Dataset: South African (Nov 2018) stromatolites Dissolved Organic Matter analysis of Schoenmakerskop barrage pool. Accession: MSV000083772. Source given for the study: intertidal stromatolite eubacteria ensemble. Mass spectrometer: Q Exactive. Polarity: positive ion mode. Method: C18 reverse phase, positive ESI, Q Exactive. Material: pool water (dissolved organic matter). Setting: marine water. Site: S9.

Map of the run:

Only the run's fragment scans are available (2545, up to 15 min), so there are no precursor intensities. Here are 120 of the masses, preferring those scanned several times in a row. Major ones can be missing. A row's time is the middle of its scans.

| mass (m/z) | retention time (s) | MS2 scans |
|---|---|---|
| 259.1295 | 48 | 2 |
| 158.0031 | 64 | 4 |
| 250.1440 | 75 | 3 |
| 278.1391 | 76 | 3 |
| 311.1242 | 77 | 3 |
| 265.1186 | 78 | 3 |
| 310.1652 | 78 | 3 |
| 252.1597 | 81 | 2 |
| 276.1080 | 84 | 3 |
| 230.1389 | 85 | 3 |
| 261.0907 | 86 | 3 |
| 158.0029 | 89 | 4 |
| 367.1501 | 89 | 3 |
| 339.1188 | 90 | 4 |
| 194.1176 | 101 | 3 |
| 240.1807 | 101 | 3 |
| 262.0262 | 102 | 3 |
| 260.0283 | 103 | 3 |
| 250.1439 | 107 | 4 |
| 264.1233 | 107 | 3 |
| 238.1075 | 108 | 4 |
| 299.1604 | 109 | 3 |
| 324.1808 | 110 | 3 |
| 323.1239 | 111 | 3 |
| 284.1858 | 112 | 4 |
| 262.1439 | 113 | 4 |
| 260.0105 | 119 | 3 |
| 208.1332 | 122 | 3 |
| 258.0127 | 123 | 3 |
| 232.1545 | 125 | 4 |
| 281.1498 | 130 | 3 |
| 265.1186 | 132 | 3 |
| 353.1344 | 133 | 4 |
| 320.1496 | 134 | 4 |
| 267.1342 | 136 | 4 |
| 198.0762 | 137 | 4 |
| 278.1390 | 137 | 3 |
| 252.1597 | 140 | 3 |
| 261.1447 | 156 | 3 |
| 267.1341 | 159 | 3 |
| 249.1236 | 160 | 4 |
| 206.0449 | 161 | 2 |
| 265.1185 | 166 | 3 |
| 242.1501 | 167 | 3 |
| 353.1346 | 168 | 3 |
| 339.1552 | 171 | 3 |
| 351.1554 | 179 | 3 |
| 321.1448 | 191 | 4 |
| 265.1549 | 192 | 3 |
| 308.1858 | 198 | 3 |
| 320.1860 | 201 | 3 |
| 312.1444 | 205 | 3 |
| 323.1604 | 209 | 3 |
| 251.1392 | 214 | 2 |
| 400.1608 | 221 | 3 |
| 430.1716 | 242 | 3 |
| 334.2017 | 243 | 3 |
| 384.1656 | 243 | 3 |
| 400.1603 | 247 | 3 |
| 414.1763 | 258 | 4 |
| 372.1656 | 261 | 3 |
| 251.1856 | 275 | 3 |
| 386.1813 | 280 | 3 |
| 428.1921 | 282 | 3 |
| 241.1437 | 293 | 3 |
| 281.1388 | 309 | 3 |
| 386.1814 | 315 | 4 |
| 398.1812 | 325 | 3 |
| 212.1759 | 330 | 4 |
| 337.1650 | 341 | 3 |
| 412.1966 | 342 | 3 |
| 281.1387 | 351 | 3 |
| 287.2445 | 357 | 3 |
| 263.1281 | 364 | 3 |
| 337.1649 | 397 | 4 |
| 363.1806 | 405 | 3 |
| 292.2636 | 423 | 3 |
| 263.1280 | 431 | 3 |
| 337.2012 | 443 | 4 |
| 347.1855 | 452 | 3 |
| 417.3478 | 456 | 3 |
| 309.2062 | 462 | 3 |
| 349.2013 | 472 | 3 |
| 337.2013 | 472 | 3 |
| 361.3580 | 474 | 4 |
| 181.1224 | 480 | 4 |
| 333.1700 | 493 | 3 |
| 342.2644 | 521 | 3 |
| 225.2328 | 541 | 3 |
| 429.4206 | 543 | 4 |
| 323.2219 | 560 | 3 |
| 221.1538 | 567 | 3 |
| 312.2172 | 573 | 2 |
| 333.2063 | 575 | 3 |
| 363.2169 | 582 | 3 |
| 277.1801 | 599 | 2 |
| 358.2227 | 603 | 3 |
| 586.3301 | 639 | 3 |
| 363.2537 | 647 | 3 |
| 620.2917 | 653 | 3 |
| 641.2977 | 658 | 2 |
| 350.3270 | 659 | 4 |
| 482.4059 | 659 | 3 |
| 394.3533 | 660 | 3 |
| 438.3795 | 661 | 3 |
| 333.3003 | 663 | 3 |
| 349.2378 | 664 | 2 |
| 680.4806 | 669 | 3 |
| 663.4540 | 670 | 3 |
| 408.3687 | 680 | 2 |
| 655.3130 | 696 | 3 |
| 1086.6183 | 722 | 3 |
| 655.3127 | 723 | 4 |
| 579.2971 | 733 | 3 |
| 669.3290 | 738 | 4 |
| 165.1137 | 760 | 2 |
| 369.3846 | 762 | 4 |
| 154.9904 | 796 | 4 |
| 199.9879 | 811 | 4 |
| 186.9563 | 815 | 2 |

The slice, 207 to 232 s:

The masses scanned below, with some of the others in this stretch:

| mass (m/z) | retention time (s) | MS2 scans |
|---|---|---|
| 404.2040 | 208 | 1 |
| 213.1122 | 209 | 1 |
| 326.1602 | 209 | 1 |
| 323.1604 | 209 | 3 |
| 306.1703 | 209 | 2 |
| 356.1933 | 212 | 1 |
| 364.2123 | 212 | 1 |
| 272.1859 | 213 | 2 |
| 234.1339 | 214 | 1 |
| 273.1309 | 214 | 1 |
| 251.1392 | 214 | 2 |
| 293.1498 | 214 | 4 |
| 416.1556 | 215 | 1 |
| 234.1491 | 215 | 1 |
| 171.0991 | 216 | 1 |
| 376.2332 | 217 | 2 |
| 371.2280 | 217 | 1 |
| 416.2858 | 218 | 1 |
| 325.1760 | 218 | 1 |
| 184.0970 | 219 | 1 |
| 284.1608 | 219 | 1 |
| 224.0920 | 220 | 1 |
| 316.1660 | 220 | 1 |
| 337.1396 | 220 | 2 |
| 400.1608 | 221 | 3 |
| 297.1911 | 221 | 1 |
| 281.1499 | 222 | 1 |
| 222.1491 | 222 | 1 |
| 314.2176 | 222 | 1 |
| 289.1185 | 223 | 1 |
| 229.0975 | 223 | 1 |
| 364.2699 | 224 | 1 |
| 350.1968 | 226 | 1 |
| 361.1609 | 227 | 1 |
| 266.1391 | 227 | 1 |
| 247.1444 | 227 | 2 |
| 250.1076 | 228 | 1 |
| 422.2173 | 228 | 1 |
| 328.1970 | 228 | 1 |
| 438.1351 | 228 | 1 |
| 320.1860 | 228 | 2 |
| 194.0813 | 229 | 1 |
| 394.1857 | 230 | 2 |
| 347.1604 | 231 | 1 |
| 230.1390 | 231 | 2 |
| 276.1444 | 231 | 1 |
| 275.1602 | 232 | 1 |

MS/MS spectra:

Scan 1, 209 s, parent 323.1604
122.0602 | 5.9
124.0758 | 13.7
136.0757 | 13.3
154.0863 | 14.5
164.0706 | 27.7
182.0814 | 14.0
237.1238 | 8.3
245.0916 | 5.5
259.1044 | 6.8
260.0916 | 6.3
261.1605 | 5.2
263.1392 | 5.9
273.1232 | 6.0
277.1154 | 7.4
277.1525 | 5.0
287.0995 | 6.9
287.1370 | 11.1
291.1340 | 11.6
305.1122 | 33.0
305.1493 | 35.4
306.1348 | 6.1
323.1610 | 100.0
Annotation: C16H23N2O5+; most likely C16H22N2O5 as [M+H]+. No structure assigned.
Peak assignments:
323.1610 = C16H23N2O5+ (precursor)
305.1493 = C16H21N2O4+ loss of H2O
291.1340 = C15H19N2O4+ loss of CH4O
273.1232 = C15H17N2O3+
263.1392 = C14H19N2O3+ loss of C2H4O2
261.1605 = C15H21N2O2+ loss of CH2O3
260.0916 = C14H14NO4+
245.0916 = C13H13N2O3+
237.1238 = C12H17N2O3+ loss of C4H6O2
182.0814 = C9H12NO3+
164.0706 = C9H10NO2+
154.0863 = C8H12NO2+
136.0757 = C8H10NO+
124.0758 = C7H10NO+
122.0602 = C7H8NO+
Structure candidates for C16H22N2O5 [M+H]+, most likely first:
13% CC1CCC2C3(CCN=N3)C(=O)OC3OC4(C)CCC1C32OO4
87% not listed

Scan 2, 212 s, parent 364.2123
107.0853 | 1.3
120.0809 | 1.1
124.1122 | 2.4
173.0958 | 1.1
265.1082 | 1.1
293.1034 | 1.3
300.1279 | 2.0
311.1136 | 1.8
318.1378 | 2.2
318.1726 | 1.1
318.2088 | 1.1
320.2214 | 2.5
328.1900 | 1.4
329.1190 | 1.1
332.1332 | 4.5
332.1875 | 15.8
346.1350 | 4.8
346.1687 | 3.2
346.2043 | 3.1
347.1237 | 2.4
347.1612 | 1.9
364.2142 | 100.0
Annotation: Neutral losses: CO2 to 320.2214. By mass alone: 124.1122 C8H14N+, 120.0809 C8H10N+, 107.0853 C8H11+.

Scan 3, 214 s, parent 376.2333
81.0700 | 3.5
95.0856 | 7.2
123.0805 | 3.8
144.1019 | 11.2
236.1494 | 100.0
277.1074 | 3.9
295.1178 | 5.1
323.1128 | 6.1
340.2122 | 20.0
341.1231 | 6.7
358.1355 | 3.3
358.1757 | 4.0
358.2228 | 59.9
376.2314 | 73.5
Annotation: A weak lead: LDGTS 8:1;O, C18H33NO7, [M+H]+.
Peak assignments:
376.2314 = C18H34NO7+ (precursor)
358.2228 = C18H32NO6+ loss of H2O
340.2122 = C18H30NO5+ loss of 2 H2O
236.1494 = C10H22NO5+
144.1019 = C7H14NO2+
95.0856 = C7H11+

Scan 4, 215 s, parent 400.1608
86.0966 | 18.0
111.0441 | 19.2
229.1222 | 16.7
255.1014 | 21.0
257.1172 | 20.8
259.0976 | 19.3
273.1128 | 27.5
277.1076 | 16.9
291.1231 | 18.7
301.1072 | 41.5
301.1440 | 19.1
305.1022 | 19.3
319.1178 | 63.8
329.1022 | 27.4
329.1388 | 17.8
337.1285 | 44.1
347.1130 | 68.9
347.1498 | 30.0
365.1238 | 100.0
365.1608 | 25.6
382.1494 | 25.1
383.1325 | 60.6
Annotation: Ion formula C18H26NO9+; adduct and structure open.
Peak assignments:
383.1325 = C18H23O9+ loss of NH3
382.1494 = C18H24NO8+ loss of H2O
365.1238 = C18H21O8+ loss of H2O + NH3
347.1130 = C18H19O7+ loss of 2 H2O + NH3
337.1285 = C17H21O7+ loss of CH5NO2
329.1022 = C18H17O6+
319.1178 = C17H19O6+
305.1022 = C16H17O6+
301.1072 = C17H17O5+
291.1231 = C16H19O5+
277.1076 = C15H17O5+
273.1128 = C16H17O4+
257.1172 = C16H17O3+
255.1014 = C16H15O3+
229.1222 = C15H17O2+
111.0441 = C6H7O2+

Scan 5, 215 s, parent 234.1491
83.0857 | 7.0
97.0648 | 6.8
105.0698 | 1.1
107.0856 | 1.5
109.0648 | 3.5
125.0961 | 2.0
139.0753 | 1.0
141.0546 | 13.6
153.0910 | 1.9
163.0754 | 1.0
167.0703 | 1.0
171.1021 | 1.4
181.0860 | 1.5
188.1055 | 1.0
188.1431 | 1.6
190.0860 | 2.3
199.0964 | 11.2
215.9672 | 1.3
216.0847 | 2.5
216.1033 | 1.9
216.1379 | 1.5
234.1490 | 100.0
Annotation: Ion formula probably C14H20NO2+.

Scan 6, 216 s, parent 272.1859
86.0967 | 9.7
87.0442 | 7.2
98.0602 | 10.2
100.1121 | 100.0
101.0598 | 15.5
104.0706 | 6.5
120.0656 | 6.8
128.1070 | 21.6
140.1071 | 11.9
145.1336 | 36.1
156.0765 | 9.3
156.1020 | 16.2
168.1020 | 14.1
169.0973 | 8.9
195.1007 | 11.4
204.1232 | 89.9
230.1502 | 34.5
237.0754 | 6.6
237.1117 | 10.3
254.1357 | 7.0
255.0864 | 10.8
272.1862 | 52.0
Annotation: Ion formula probably C14H26NO4+.
Peak assignments:
272.1862 = C14H26NO4+ (precursor)
204.1232 = C9H18NO4+ loss of C5H8
195.1007 = C11H15O3+
168.1020 = C9H14NO2+
156.1020 = C8H14NO2+
140.1071 = C8H14NO+
128.1070 = C7H14NO+
120.0656 = C4H10NO3+
104.0706 = C4H10NO2+
101.0598 = C5H9O2+
100.1121 = C6H14N+
98.0602 = C5H8NO+
87.0442 = C4H7O2+
86.0967 = C5H12N+

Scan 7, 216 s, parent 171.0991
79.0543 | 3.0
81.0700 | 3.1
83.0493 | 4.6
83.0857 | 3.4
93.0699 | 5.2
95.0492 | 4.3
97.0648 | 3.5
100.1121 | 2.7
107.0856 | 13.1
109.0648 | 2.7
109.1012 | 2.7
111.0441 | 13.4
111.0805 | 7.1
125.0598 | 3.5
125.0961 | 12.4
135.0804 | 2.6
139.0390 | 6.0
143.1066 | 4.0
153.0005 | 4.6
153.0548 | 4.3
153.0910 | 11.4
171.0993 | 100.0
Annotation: Ion formula C7H16NaO3+; adduct and structure open. This ion alone may not settle the call.

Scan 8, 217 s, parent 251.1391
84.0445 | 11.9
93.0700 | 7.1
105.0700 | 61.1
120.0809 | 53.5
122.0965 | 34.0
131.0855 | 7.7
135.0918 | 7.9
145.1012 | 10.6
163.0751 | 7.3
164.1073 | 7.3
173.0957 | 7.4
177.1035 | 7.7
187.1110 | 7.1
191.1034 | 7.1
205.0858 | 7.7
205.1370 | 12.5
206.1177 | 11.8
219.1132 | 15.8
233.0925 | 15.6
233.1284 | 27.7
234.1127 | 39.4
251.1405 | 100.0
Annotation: Ion formula C13H19N2O3+; adduct and structure open. A better scan would help confirm this.
Peak assignments:
251.1405 = C13H19N2O3+ (precursor)
234.1127 = C13H16NO3+ loss of NH3
233.1284 = C13H17N2O2+ loss of H2O
219.1132 = C12H15N2O2+ loss of CH4O
206.1177 = C12H16NO2+ loss of CH3NO
205.0858 = C12H13O3+ loss of CH6N2
173.0957 = C12H13O+ loss of CH6N2O2
164.1073 = C10H14NO+ loss of C3H5NO2
163.0751 = C10H11O2+ loss of C3H8N2O
145.1012 = C11H13+
135.0918 = C8H11N2+
131.0855 = C10H11+
122.0965 = C8H12N+
120.0809 = C8H10N+
105.0700 = C8H9+
93.0700 = C7H9+
84.0445 = C4H6NO+

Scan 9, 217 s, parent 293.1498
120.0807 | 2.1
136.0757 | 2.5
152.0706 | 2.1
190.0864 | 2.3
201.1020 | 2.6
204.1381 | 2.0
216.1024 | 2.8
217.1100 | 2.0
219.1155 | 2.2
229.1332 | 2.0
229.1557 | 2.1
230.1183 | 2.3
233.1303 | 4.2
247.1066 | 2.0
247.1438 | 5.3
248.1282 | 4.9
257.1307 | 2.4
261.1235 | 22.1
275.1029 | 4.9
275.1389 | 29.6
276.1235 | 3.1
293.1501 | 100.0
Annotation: Ion formula C15H21N2O4+; adduct and structure open.
Peak assignments:
293.1501 = C15H21N2O4+ (precursor)
276.1235 = C15H18NO4+ loss of NH3
275.1389 = C15H19N2O3+ loss of H2O
261.1235 = C14H17N2O3+ loss of CH4O
248.1282 = C14H18NO3+ loss of CH3NO
247.1438 = C14H19N2O2+ loss of CH2O2
230.1183 = C14H16NO2+ loss of CH5NO2
229.1332 = C14H17N2O+ loss of CH2O2 + H2O
216.1024 = C13H14NO2+ loss of C2H7NO2
204.1381 = C13H18NO+ loss of C2H3NO3
201.1020 = C12H13N2O+ loss of C3H8O3
190.0864 = C11H12NO2+
152.0706 = C8H10NO2+
136.0757 = C8H10NO+
120.0807 = C8H10N+

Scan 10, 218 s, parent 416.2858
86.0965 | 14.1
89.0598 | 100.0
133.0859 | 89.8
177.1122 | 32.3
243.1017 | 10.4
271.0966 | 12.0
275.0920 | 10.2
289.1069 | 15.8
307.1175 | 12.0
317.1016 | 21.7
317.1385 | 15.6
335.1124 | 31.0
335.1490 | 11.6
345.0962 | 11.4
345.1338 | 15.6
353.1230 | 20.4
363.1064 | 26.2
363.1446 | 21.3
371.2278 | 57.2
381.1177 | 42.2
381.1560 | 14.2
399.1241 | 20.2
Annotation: C18H42NO9+; most likely C18H38O9 as [M+NH4]+. No structure assigned.

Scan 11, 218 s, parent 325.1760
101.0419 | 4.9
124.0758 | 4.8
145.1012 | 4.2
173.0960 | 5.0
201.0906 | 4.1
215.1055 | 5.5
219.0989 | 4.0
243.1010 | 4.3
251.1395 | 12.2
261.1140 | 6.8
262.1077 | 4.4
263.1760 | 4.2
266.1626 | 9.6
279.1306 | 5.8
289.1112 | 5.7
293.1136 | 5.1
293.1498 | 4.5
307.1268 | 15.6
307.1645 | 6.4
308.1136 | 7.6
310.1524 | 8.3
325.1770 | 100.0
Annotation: Reads as metal adduct ion.

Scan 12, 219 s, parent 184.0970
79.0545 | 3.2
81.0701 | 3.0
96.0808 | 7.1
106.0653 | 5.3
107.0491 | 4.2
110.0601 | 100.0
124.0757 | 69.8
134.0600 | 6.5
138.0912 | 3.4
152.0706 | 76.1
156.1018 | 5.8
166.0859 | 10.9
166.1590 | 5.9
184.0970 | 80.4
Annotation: Ion formula C9H14NO3+; adduct and structure open.
Peak assignments:
184.0970 = C9H14NO3+ (precursor)
166.0859 = C9H12NO2+ loss of H2O
156.1018 = C8H14NO2+ loss of CO
152.0706 = C8H10NO2+ loss of CH4O
134.0600 = C8H8NO+
124.0757 = C7H10NO+ loss of C2H4O2
110.0601 = C6H8NO+ loss of C3H6O2
107.0491 = C7H7O+ loss of C2H7NO2
106.0653 = C7H8N+ loss of C2H6O3
96.0808 = C6H10N+ loss of C3H4O3

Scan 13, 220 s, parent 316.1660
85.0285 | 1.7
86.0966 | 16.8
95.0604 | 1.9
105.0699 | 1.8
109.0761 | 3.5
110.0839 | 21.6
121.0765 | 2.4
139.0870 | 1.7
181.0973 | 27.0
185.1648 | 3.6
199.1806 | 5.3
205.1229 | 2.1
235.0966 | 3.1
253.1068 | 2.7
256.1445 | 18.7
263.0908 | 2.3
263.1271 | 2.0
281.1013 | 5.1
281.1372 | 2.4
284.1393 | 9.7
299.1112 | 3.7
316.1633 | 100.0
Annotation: Neutral losses: CH4O to 284.1393, C2H4O2 to 256.1445. Formula candidates: C17H22N3O3+, score 0.72. The first would be C17H21N3O3 as [M+H]+. If C17H22N3O3+: assigned ions: 284.1393 C16H18N3O2+, 256.1445 C15H18N3O+, 205.1229 C13H17O2+, 181.0973 C9H13N2O2+, 139.0870 C7H11N2O+, 121.0765 C7H9N2+, 109.0761 C6H9N2+, 105.0699 C8H9+, 95.0604 C5H7N2+, 86.0966 C5H12N+, 85.0285 C4H5O2+.

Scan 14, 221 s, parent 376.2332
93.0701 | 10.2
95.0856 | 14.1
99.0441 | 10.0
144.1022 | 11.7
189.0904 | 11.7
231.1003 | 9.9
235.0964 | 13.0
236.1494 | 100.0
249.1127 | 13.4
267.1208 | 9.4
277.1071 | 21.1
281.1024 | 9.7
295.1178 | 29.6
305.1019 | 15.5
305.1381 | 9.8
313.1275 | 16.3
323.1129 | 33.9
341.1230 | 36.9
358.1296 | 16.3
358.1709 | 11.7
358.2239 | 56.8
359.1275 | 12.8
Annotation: Ion formula probably C18H34NO7+. A better scan would help confirm this.

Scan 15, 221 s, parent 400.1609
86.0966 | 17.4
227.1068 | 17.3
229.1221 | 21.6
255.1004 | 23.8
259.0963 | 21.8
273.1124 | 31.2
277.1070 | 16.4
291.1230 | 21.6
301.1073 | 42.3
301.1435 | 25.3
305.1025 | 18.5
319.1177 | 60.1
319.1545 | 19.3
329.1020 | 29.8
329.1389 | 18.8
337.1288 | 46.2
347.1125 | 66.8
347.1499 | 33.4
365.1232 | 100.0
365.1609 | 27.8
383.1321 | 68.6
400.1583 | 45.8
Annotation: C18H26NO9+; most likely C18H22O9 as [M+NH4]+. No structure assigned.
Peak assignments:
400.1583 = C18H26NO9+ (precursor)
365.1232 = C18H21O8+ loss of H2O + NH3
347.1125 = C18H19O7+ loss of 2 H2O + NH3
337.1288 = C17H21O7+ loss of CH5NO2
329.1020 = C18H17O6+
319.1177 = C17H19O6+
305.1025 = C16H17O6+
301.1073 = C17H17O5+
291.1230 = C16H19O5+
277.1070 = C15H17O5+
273.1124 = C16H17O4+
259.0963 = C15H15O4+
229.1221 = C15H17O2+
227.1068 = C15H15O2+

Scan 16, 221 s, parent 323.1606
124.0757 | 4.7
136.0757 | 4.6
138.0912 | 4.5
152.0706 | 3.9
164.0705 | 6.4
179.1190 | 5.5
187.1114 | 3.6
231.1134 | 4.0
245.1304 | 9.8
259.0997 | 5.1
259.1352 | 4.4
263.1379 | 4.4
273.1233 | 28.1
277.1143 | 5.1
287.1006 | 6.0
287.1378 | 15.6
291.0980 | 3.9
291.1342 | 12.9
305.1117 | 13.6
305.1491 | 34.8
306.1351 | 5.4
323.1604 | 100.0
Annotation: Ion formula probably C16H23N2O5+.
Peak assignments:
323.1604 = C16H23N2O5+ (precursor)
305.1491 = C16H21N2O4+ loss of H2O
291.1342 = C15H19N2O4+ loss of CH4O
273.1233 = C15H17N2O3+
231.1134 = C13H15N2O2+ loss of C3H8O3
187.1114 = C13H15O+
164.0705 = C9H10NO2+
152.0706 = C8H10NO2+
138.0912 = C8H12NO+
136.0757 = C8H10NO+
124.0757 = C7H10NO+

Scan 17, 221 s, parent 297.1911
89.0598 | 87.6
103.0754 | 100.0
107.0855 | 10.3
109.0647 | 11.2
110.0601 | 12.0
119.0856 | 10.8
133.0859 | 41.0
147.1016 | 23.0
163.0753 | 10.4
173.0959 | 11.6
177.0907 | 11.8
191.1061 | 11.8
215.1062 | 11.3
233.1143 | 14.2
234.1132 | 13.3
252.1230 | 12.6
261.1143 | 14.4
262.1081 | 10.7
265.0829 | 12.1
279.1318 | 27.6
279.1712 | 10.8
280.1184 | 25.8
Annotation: By mass alone: 147.1016 C7H15O3+, 133.0859 C6H13O3+, 110.0601 C6H8NO+, 103.0754 C5H11O2+, 89.0598 C4H9O2+. Commonly read as 133.0859 (polyethylene glycol unit), 89.0598 (polyethylene glycol unit), though other structures fit. Formula candidates: C13H29O7+, score 0.24.

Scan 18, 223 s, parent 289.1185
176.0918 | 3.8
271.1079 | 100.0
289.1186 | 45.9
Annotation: C15H17N2O4+; most likely C15H16N2O4 as [M+H]+. No structure assigned.
Peak assignments:
289.1186 = C15H17N2O4+ (precursor)
271.1079 = C15H15N2O3+ loss of H2O

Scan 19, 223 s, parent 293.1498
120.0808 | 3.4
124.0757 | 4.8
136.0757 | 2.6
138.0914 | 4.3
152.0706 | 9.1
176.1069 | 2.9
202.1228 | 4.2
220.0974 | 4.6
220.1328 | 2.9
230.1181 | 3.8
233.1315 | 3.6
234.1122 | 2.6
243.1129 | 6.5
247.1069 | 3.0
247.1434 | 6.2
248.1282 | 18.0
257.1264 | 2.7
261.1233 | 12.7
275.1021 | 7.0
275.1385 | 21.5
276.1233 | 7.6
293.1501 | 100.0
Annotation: C15H21N2O4+; most likely C15H20N2O4 as [M+H]+. No structure assigned.
Peak assignments:
293.1501 = C15H21N2O4+ (precursor)
276.1233 = C15H18NO4+ loss of NH3
275.1385 = C15H19N2O3+ loss of H2O
261.1233 = C14H17N2O3+ loss of CH4O
248.1282 = C14H18NO3+ loss of CH3NO
247.1434 = C14H19N2O2+ loss of CH2O2
247.1069 = C13H15N2O3+ loss of C2H6O
243.1129 = C14H15N2O2+
234.1122 = C13H16NO3+ loss of C2H5NO
230.1181 = C14H16NO2+ loss of CH5NO2
220.1328 = C13H18NO2+ loss of C2H3NO2
220.0974 = C12H14NO3+ loss of C3H7NO
202.1228 = C13H16NO+ loss of C2H5NO3
176.1069 = C11H14NO+
152.0706 = C8H10NO2+
138.0914 = C8H12NO+
136.0757 = C8H10NO+
124.0757 = C7H10NO+
120.0808 = C8H10N+
Structure candidates for C15H20N2O4 [M+H]+, most likely first:
6% Bripiodionen, CC(C)C1OC(=C2C(=O)C(CC(N)=O)N=C2O)C=CC1C
5% Epiderstatin, CC1CC(C)C(O)=NC1=CC(=O)CC1CC(=O)N=C(O)C1
89% not listed

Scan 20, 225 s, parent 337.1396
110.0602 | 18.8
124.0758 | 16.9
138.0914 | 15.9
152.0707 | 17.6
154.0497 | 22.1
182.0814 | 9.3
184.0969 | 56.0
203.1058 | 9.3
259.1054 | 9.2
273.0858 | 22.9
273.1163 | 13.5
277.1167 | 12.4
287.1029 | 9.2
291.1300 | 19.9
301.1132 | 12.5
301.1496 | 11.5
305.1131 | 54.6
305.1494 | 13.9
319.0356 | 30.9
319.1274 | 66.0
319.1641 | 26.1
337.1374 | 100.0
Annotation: Neutral losses: CH4O to 305.1131. By mass alone: 154.0497 C7H8NO3+, 152.0707 C8H10NO2+, 138.0914 C8H12NO+, 124.0758 C7H10NO+, 110.0602 C6H8NO+.

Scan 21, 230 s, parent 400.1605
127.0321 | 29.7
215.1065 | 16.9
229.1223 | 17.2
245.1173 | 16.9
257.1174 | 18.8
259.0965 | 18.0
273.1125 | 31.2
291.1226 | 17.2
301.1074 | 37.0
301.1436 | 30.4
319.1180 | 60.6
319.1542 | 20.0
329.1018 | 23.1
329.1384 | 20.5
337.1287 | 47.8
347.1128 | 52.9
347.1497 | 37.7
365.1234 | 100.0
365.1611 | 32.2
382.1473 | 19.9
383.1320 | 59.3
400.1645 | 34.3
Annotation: C18H26NO9+; most likely C18H22O9 as [M+NH4]+. No structure assigned.
Peak assignments:
400.1645 = C18H26NO9+ (precursor)
365.1234 = C18H21O8+ loss of H2O + NH3
347.1128 = C18H19O7+ loss of 2 H2O + NH3
337.1287 = C17H21O7+ loss of CH5NO2
329.1018 = C18H17O6+
319.1180 = C17H19O6+
301.1074 = C17H17O5+
291.1226 = C16H19O5+
273.1125 = C16H17O4+
259.0965 = C15H15O4+
257.1174 = C16H17O3+
245.1173 = C15H17O3+
229.1223 = C15H17O2+
215.1065 = C14H15O2+

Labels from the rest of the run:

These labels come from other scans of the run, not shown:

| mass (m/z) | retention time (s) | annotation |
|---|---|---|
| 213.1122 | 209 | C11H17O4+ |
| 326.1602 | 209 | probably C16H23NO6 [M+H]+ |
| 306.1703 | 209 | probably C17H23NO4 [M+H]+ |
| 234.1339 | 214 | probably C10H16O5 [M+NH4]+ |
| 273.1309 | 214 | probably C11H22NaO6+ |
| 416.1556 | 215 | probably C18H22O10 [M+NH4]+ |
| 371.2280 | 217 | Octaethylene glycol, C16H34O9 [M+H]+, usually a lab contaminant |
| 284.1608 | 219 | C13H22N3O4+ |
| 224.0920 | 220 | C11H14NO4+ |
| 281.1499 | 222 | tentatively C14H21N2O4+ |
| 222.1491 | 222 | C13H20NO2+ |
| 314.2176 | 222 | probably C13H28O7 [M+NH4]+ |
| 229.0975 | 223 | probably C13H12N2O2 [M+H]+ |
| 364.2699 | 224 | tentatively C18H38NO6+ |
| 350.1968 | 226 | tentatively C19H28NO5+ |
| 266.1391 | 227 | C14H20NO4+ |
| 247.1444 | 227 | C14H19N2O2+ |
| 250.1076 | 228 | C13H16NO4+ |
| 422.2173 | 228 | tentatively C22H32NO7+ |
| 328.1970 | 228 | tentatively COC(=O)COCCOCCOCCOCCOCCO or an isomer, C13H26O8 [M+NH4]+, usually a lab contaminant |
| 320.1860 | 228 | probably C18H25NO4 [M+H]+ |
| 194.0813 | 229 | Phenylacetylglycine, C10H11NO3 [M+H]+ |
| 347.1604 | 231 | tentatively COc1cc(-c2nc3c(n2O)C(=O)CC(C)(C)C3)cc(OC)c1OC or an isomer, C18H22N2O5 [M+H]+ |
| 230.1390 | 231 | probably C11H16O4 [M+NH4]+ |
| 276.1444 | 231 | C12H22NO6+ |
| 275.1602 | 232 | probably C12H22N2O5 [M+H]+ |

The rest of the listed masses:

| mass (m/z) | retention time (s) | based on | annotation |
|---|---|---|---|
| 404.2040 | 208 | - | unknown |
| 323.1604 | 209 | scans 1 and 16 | probably C16H22N2O5 [M+H]+ |
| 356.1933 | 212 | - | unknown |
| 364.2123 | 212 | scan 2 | unknown |
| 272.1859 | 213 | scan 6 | tentatively C14H26NO4+ |
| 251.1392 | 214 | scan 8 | probably C13H19N2O3+ |
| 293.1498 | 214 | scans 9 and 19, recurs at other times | probably C15H20N2O4 [M+H]+ (perhaps background, or a peak's tail) |
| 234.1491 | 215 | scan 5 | tentatively C14H20NO2+ |
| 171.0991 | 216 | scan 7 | probably C7H16NaO3+ |
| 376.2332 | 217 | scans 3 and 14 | tentatively LDGTS 8:1;O, C18H33NO7 [M+H]+ |
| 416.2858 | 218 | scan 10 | probably C18H38O9 [M+NH4]+ |
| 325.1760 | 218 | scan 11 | probably a metal adduct ion |
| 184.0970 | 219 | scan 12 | C9H14NO3+ |
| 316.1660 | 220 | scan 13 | unknown |
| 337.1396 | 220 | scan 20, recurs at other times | unknown (perhaps background, or a peak's tail) |
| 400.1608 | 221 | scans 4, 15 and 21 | probably C18H22O9 [M+NH4]+ |
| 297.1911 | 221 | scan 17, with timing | probably [M+H]+ of the molecule that gives 314.2176 (C13H28O7) |
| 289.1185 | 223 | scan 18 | probably C15H16N2O4 [M+H]+ |
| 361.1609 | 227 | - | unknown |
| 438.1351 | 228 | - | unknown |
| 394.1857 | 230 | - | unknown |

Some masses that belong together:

- At 222 s, 2 masses probably come from one molecule, C13H28O7: 314.2176 [M+NH4]+ and 297.1911 [M+H]+.